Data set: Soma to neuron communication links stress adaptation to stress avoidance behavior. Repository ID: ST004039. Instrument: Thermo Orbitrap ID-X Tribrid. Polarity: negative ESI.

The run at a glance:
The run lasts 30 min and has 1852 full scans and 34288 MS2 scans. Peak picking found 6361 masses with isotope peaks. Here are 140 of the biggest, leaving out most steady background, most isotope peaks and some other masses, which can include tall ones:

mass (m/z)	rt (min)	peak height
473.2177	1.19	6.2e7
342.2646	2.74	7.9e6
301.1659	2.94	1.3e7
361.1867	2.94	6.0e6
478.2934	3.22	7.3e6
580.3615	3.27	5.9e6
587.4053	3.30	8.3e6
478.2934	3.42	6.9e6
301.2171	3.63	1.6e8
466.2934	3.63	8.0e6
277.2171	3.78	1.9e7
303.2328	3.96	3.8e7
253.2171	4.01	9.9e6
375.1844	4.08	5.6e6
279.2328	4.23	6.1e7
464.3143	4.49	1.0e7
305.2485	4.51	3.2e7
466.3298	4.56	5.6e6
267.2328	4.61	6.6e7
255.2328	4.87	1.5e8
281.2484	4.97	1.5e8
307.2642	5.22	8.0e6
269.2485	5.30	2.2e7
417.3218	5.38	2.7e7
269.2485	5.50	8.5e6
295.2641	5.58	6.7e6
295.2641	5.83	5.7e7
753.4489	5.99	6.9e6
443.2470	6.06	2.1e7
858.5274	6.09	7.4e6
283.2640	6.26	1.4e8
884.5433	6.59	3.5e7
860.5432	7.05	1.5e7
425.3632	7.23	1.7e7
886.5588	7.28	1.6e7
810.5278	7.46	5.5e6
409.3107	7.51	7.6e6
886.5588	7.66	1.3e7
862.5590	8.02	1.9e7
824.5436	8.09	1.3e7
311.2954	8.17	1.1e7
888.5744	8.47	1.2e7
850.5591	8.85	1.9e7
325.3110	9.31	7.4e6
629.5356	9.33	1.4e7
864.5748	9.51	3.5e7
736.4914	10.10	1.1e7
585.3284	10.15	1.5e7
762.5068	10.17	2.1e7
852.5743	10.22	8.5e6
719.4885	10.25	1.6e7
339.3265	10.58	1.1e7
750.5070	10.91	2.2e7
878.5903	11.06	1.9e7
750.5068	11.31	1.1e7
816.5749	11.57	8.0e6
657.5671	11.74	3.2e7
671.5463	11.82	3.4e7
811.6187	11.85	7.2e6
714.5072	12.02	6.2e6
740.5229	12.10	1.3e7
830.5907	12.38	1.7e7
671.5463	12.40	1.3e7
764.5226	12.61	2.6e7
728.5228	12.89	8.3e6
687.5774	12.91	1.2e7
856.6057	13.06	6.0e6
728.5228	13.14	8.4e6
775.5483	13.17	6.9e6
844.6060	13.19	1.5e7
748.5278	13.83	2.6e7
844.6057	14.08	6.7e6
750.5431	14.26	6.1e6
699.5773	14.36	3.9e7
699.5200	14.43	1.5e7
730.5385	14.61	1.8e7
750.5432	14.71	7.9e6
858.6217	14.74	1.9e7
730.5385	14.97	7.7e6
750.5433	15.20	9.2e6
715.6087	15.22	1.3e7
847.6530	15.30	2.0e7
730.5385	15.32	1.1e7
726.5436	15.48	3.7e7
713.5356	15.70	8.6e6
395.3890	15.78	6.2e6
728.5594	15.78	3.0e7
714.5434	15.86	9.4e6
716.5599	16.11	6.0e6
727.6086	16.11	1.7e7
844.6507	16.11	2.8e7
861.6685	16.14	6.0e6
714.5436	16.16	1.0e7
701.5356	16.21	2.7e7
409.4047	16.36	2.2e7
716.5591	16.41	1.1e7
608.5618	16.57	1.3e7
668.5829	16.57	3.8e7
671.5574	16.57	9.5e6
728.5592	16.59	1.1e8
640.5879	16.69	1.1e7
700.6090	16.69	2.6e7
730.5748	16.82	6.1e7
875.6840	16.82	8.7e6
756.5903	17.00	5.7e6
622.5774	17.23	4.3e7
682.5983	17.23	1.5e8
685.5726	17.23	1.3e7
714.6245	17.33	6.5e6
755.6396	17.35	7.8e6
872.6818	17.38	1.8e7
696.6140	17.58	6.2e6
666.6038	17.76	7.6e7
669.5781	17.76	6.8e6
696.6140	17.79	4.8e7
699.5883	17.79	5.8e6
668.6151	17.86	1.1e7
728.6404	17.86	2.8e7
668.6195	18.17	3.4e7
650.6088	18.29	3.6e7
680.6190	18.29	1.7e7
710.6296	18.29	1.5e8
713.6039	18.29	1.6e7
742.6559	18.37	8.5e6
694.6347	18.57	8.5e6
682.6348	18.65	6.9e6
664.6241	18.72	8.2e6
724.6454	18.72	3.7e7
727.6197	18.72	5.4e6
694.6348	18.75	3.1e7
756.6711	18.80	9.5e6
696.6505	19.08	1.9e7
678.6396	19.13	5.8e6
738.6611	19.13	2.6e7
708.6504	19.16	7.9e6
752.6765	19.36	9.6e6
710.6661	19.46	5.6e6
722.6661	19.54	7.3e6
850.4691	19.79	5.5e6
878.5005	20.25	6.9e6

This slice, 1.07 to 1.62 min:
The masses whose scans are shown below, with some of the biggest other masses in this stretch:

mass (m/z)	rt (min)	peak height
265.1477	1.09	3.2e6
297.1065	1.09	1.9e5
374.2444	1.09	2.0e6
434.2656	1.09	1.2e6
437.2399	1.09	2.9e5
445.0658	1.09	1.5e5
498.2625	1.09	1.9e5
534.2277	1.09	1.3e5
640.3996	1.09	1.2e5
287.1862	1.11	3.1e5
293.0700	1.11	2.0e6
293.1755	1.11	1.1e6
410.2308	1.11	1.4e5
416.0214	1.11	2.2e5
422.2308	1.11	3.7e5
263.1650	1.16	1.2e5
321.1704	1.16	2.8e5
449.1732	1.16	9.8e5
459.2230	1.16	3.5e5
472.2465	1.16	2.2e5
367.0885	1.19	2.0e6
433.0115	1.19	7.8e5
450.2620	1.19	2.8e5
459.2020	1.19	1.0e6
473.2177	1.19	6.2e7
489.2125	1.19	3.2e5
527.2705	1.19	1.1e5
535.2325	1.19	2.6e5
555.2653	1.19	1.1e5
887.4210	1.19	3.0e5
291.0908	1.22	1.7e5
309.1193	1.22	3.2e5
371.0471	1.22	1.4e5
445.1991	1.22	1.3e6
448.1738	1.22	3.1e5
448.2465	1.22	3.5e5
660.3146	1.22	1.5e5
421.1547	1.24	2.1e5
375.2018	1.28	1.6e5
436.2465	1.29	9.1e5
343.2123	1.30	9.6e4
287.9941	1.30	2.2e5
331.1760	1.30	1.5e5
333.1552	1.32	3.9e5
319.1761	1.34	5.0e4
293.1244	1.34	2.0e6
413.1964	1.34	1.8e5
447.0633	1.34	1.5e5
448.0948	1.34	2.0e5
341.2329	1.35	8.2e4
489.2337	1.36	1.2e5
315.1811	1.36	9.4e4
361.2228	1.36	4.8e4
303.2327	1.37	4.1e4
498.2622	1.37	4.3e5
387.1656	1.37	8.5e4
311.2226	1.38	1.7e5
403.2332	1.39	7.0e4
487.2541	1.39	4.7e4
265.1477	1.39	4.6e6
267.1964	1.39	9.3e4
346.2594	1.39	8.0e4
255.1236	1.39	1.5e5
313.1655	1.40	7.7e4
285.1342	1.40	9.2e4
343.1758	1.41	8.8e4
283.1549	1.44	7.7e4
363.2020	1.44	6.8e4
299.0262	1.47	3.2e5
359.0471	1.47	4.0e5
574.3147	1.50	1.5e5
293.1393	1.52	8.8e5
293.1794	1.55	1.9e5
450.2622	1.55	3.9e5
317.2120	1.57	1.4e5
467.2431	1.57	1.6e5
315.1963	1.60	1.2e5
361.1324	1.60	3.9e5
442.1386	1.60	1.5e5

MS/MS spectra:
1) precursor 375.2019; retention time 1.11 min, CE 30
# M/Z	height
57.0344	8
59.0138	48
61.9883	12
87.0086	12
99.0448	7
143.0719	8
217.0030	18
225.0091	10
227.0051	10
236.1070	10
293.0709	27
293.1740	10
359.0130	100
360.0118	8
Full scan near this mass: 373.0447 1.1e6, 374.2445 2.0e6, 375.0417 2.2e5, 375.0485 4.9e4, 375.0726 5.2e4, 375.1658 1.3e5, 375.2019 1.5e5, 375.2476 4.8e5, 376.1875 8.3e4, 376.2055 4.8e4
Composition C18H31O8-; not identified further. This ion alone may not settle the call. The spectrum may be mixed.

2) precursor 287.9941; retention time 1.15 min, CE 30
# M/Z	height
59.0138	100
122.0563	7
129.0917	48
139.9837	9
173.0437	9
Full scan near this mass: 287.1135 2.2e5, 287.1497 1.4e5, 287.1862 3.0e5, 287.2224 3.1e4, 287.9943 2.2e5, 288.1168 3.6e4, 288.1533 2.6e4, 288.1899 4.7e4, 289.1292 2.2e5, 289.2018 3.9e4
No annotation.

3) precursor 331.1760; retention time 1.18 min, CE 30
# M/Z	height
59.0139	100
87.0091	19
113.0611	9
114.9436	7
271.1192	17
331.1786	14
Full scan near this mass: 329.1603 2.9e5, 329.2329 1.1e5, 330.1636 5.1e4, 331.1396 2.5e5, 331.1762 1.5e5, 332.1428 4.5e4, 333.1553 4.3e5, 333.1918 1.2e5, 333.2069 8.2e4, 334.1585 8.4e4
Composition C16H27O7-; not identified further. Estimated probability 0.98.
Assigned peaks:
  59.0139 C2H3O2-
  87.0091 C3H3O3-
  113.0611 C6H9O2-
  271.1192 C13H19O6- loss of C3H8O
  331.1786 C16H27O7- (precursor)

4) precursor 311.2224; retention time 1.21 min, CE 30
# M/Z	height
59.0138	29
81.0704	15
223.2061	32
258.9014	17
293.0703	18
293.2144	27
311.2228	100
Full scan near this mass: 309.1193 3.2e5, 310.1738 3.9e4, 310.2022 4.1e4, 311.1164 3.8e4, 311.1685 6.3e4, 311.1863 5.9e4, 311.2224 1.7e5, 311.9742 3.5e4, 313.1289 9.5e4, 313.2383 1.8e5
Composition C18H31O4-; not identified further. Estimated probability 0.97.
Assigned peaks:
  59.0138 C2H3O2-
  81.0704 C6H9-
  223.2061 C15H27O- loss of C3H4O3
  311.2228 C18H31O4- (precursor)
Ranked candidates:
  4-methylidene-3-tridecyloxetan-2-one, C=C1OC(=O)C1CCCCCCCCCCCCC as [M+HCOO]-, p=0.05
  Seimatopolide B, CCCCCCCCCC1CCC(O)C=CC(O)CC(=O)O1 as [M-H]-, p=0.04
  none of these, p=0.91

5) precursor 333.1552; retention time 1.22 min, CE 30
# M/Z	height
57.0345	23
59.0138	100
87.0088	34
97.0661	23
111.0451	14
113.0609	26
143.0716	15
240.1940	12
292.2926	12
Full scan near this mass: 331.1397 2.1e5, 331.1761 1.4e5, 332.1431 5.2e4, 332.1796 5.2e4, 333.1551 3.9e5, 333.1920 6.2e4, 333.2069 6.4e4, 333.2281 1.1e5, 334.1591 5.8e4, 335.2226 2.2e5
Tentative composition C15H25O8-. Estimated probability 0.74.
Assigned peaks:
  57.0345 C3H5O-
  59.0138 C2H3O2-
  87.0088 C3H3O3-
  97.0661 C6H9O-
  111.0451 C6H7O2-
  113.0609 C6H9O2-
  143.0716 C7H11O3- loss of C8H14O5

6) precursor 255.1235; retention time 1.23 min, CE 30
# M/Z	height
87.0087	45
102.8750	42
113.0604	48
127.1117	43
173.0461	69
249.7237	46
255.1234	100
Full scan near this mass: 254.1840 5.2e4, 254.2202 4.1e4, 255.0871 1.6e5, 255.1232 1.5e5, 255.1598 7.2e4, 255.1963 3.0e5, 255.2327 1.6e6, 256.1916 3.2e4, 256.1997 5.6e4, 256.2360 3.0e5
Tentative composition C13H19O5-. This scan alone may not settle the call. Estimated probability 0.90. The spectrum may be mixed.
Assigned peaks:
  87.0087 C3H3O3- loss of C10H16O2
  113.0604 C6H9O2- loss of C7H10O3
  173.0461 C7H9O5- loss of C6H10
  255.1234 C13H19O5- (precursor)

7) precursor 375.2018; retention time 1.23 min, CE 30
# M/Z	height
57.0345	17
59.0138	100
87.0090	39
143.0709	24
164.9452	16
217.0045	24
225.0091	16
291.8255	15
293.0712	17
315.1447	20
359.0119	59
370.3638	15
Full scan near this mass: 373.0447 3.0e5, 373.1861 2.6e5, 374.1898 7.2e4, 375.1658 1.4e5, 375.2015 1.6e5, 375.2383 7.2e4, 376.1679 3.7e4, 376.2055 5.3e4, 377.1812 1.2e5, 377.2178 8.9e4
Composition C18H31O8-; not identified further. This ion alone may not settle the call. Estimated probability 0.97.
Assigned peaks:
  57.0345 C3H5O-
  59.0138 C2H3O2-
  87.0090 C3H3O3-
  143.0709 C7H11O3-
  315.1447 C15H23O7- loss of C3H8O

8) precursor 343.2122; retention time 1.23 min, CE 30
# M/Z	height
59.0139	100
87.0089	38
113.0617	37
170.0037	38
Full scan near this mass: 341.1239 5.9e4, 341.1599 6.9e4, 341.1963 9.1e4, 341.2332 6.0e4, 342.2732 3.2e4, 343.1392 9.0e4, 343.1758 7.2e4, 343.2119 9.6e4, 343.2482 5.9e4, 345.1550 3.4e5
Composition C18H31O6-; not identified further. Estimated probability 0.94.
Assigned peaks:
  59.0139 C2H3O2-
  87.0089 C3H3O3-
  113.0617 C6H9O2-

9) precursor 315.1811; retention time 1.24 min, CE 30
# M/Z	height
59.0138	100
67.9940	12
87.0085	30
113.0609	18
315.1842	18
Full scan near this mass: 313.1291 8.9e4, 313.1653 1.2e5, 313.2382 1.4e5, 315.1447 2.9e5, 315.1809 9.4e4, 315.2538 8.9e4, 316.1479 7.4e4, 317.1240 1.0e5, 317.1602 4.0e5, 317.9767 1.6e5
Composition C16H27O6-; not identified further. Estimated probability 0.99.
Assigned peaks:
  59.0138 C2H3O2-
  87.0085 C3H3O3-
  113.0609 C6H9O2-
  315.1842 C16H27O6- (precursor)

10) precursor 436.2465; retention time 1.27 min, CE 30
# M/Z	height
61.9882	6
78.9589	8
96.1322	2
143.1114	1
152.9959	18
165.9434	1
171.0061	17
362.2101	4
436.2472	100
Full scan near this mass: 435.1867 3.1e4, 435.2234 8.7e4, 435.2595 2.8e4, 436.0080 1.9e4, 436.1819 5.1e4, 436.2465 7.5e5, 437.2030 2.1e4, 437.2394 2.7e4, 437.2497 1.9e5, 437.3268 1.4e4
Tentative composition C20H39NO7P-. Estimated probability 0.73.
Assigned peaks:
  78.9589 O3P-
  152.9959 C3H6O5P-
  171.0061 C3H8O6P-
  362.2101 C17H33NO5P- loss of C3H6O2
  436.2472 C20H39NO7P- (precursor)

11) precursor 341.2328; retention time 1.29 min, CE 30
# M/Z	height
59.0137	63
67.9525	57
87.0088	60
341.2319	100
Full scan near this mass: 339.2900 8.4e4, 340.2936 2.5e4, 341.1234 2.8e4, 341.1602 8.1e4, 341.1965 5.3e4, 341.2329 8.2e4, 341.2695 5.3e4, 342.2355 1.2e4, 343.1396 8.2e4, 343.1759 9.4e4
Composition C19H33O5-; not identified further. Estimated probability 0.93.
Assigned peaks:
  59.0137 C2H3O2-
  87.0088 C3H3O3-
  341.2319 C19H33O5- (precursor)

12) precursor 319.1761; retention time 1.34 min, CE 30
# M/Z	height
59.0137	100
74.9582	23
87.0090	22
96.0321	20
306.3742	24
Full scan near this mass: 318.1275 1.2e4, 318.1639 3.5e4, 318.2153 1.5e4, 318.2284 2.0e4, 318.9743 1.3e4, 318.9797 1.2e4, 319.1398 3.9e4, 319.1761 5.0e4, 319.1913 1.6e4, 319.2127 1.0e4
Tentative composition C15H27O7-. Estimated probability 0.75. The spectrum may be mixed.
Assigned peaks:
  59.0137 C2H3O2-
  87.0090 C3H3O3-

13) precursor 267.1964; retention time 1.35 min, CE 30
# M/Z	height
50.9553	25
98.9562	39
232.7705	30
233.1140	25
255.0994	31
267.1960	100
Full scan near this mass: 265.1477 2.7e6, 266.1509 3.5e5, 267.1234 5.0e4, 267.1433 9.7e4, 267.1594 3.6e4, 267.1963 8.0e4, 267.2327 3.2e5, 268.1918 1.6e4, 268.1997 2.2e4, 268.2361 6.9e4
Tentative composition C16H27O3-. This ion alone may not settle the call. The spectrum may be mixed.

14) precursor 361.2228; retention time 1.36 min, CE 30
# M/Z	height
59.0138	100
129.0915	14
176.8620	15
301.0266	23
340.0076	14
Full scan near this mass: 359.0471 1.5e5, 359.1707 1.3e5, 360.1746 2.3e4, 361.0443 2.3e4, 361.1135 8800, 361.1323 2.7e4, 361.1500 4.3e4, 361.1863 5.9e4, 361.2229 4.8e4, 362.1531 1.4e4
Composition C18H33O7-; not identified further. Estimated probability 0.91.
Assigned peaks:
  59.0138 C2H3O2-
  129.0915 C7H13O2-

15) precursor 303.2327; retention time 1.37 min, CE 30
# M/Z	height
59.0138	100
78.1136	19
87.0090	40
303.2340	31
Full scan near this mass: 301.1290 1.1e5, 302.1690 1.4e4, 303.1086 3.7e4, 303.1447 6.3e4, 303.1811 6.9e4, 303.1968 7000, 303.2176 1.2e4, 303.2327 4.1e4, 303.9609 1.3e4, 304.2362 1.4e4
Tentative composition C20H31O2-. This scan alone may not settle the call. Estimated probability 0.85. The spectrum may be mixed.
Assigned peaks:
  59.0138 C2H3O2-
  303.2340 C20H31O2- (precursor)

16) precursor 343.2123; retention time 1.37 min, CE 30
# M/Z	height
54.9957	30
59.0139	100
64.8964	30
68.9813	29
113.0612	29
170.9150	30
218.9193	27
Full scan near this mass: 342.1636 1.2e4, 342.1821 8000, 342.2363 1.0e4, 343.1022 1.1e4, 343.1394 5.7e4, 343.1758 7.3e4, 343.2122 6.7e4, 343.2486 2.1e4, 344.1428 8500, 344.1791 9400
Tentative composition C18H31O6-. The spectrum may be mixed.

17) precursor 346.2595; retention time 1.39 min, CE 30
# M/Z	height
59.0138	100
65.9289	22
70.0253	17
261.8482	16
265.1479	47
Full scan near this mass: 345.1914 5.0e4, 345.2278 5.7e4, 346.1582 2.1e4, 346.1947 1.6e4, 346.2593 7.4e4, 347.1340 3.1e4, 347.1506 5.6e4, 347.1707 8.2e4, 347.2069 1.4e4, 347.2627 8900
Tentative composition C18H36NO5-.

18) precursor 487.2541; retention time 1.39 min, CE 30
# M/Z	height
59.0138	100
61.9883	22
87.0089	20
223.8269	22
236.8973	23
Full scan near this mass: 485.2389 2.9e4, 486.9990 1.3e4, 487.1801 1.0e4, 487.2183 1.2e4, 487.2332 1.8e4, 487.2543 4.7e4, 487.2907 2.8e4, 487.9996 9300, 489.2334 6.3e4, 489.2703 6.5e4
Tentative composition C24H39O10-. Estimated probability 0.51. The spectrum may be mixed.
Assigned peaks:
  59.0138 C2H3O2-
  87.0089 C3H3O3-

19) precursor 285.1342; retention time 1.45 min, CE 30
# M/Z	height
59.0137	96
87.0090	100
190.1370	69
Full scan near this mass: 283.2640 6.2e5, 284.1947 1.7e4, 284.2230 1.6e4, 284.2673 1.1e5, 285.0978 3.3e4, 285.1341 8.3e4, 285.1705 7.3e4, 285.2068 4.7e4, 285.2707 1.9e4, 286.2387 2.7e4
Composition C14H21O6-; not identified further. Estimated probability 0.96.
Assigned peaks:
  59.0137 C2H3O2-
  87.0090 C3H3O3- loss of C11H18O3
  190.1370 C13H18O-•

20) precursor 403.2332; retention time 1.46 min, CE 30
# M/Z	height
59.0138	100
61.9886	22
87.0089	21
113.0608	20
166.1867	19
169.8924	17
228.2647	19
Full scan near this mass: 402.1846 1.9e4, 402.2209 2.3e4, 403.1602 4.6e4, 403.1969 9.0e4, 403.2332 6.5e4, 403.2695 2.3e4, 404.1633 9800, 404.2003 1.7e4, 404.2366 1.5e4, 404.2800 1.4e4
Composition C20H35O8-; not identified further. Estimated probability 0.97.
Assigned peaks:
  59.0138 C2H3O2-
  87.0089 C3H3O3-
  113.0608 C6H9O2-

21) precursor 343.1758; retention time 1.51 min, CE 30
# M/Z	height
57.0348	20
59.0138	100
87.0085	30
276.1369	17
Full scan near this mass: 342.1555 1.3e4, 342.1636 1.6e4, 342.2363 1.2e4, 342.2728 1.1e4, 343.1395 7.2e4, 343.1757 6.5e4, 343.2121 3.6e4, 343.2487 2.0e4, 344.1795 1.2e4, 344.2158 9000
Composition C17H27O7-; not identified further. Estimated probability 0.99.
Assigned peaks:
  57.0348 C3H5O-
  59.0138 C2H3O2-
  87.0085 C3H3O3-
  276.1369 C16H20O4-•

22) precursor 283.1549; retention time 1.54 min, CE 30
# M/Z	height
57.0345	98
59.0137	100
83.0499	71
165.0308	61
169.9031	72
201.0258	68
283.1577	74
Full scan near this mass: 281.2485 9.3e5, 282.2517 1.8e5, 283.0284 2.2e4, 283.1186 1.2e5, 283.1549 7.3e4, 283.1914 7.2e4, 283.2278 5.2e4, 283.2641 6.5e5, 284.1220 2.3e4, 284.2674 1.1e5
Tentative composition C15H23O5-. This scan alone may not settle the call. Estimated probability 0.87. The spectrum may be mixed.
Assigned peaks:
  57.0345 C3H5O-
  59.0137 C2H3O2-
  83.0499 C5H7O-
  283.1577 C15H23O5- (precursor)

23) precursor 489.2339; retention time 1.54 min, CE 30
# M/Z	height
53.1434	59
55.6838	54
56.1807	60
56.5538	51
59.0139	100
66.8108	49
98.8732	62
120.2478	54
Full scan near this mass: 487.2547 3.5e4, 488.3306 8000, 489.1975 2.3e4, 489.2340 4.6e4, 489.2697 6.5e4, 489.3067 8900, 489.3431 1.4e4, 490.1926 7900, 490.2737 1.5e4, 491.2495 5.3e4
Tentative composition C23H37O11-. This ion alone may not settle the call. Much of the strong signal is not assigned to this ion. The spectrum may be mixed.

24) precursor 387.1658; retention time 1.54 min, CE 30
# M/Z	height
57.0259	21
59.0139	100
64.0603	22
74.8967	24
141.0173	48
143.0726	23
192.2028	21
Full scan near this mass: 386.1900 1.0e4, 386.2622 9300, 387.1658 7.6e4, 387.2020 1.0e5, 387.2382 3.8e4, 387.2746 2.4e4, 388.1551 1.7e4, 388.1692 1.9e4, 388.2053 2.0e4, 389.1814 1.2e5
Tentative composition C18H27O9-. This scan alone may not settle the call. The spectrum may be mixed.

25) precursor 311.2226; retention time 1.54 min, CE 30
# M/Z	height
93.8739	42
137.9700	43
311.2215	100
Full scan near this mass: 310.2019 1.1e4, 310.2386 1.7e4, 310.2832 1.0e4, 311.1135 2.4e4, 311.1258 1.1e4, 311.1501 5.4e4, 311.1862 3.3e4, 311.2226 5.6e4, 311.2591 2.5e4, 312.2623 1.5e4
Tentative composition C18H31O4-. This scan alone may not settle the call. The spectrum may be mixed.

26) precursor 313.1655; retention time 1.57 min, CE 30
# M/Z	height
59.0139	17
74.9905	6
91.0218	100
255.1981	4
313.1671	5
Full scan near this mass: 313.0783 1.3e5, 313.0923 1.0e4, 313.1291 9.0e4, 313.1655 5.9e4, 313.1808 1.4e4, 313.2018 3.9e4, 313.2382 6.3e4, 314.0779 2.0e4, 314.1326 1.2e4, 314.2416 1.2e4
Tentative composition C16H25O6-. This ion alone may not settle the call. Much of the strong signal is not assigned to this ion. The spectrum may be mixed.

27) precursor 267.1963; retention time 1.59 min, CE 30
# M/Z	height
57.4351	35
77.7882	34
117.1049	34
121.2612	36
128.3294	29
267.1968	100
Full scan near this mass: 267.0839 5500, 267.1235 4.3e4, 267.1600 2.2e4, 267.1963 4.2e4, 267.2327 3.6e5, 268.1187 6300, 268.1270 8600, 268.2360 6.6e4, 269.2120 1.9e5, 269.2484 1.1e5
Tentative composition C16H27O3-. This ion alone may not settle the call. The spectrum may be mixed.

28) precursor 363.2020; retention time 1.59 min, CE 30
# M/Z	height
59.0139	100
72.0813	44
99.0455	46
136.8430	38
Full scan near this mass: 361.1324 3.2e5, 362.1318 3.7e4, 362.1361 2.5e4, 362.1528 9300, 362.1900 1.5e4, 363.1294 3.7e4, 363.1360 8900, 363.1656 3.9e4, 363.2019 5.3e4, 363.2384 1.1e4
Tentative composition C17H31O8-. Estimated probability 0.85. The spectrum may be mixed.
Assigned peaks:
  59.0139 C2H3O2-
  99.0455 C5H7O2-

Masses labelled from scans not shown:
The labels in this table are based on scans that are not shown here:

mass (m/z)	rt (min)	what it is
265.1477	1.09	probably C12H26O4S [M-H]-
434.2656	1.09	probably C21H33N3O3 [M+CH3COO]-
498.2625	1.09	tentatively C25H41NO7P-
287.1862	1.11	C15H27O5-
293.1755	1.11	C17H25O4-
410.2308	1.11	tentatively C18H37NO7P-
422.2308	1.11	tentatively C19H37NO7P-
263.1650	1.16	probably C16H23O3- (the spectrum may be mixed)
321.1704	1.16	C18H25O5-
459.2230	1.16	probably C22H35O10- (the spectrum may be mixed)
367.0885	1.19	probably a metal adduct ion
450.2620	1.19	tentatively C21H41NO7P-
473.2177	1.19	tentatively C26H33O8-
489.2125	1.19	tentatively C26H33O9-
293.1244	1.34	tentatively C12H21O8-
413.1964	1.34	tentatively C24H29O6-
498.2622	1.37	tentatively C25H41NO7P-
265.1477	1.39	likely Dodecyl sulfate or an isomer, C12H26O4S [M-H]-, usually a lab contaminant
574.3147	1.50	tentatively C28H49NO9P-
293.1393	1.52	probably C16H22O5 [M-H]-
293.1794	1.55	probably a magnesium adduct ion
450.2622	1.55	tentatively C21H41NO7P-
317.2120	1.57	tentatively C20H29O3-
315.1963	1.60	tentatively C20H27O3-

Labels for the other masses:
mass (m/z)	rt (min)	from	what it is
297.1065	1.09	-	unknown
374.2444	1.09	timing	probably [M-H]- of the molecule that gives 434.2656 (C21H33N3O3)
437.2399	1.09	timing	probably [M+NO3]- of the molecule that gives 434.2656 (C21H33N3O3)
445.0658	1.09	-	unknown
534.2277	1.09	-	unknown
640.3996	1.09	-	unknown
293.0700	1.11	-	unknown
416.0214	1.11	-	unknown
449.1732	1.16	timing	probably [M+Cl]- of the molecule that gives 473.2177 (tentatively C24H30O6)
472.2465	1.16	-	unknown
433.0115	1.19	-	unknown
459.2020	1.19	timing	probably [M+HCOO]- of the molecule that gives 473.2177 (tentatively C24H30O6)
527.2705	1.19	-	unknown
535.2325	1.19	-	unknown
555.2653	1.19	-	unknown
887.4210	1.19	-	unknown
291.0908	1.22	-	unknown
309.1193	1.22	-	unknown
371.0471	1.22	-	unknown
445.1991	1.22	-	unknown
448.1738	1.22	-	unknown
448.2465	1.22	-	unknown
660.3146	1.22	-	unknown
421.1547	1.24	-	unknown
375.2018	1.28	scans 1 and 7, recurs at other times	probably C18H31O8- (the spectrum may be mixed) (perhaps background, or a peak's tail)
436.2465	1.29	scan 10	tentatively C20H39NO7P-
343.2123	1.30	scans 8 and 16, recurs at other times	C18H31O6- (perhaps background, or a peak's tail)
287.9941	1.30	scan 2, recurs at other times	unknown (perhaps background, or a peak's tail)
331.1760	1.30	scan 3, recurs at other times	C16H27O7- (perhaps background, or a peak's tail)
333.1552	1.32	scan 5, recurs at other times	tentatively C15H25O8- (perhaps background, or a peak's tail)
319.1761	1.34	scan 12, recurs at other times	tentatively C15H27O7- (the spectrum may be mixed) (perhaps background, or a peak's tail)
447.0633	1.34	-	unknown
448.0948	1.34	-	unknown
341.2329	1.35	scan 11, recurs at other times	C19H33O5- (perhaps background, or a peak's tail)
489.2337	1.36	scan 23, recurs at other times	tentatively C23H37O11- (the spectrum may be mixed) (perhaps background, or a peak's tail)
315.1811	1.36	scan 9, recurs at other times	C16H27O6- (perhaps background, or a peak's tail)
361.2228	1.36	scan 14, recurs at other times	C18H33O7- (perhaps background, or a peak's tail)
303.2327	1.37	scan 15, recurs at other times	tentatively C20H31O2- (the spectrum may be mixed) (perhaps background, or a peak's tail)
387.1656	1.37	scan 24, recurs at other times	tentatively C18H27O9- (the spectrum may be mixed) (perhaps background, or a peak's tail)
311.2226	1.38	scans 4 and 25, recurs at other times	C18H31O4- (perhaps background, or a peak's tail)
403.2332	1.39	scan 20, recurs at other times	C20H35O8- (perhaps background, or a peak's tail)
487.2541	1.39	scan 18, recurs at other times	tentatively C24H39O10- (the spectrum may be mixed) (perhaps background, or a peak's tail)
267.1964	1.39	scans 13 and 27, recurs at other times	tentatively C16H27O3- (the spectrum may be mixed) (perhaps background, or a peak's tail)
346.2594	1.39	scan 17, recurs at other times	tentatively C18H36NO5- (perhaps background, or a peak's tail)
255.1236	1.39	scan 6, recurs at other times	tentatively C13H19O5- (the spectrum may be mixed) (perhaps background, or a peak's tail)
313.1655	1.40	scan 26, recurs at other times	tentatively C16H25O6- (the spectrum may be mixed) (perhaps background, or a peak's tail)
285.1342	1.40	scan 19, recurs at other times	C14H21O6- (perhaps background, or a peak's tail)
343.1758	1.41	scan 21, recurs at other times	C17H27O7- (perhaps background, or a peak's tail)
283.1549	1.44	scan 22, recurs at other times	tentatively C15H23O5- (the spectrum may be mixed) (perhaps background, or a peak's tail)
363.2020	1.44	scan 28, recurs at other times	tentatively C17H31O8- (the spectrum may be mixed) (perhaps background, or a peak's tail)
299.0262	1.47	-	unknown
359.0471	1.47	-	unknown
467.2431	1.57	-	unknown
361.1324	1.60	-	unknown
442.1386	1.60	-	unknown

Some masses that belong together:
- At 1.09 min, 3 masses probably come from one molecule, C21H33N3O3: 434.2656 [M+CH3COO]-, 374.2444 [M-H]- and 437.2399 [M+NO3]-.
- At 1.19 min, 3 masses probably come from one molecule, C24H30O6: 473.2177 [M+CH3COO]-, 459.2020 [M+HCOO]- and 449.1732 [M+Cl]-.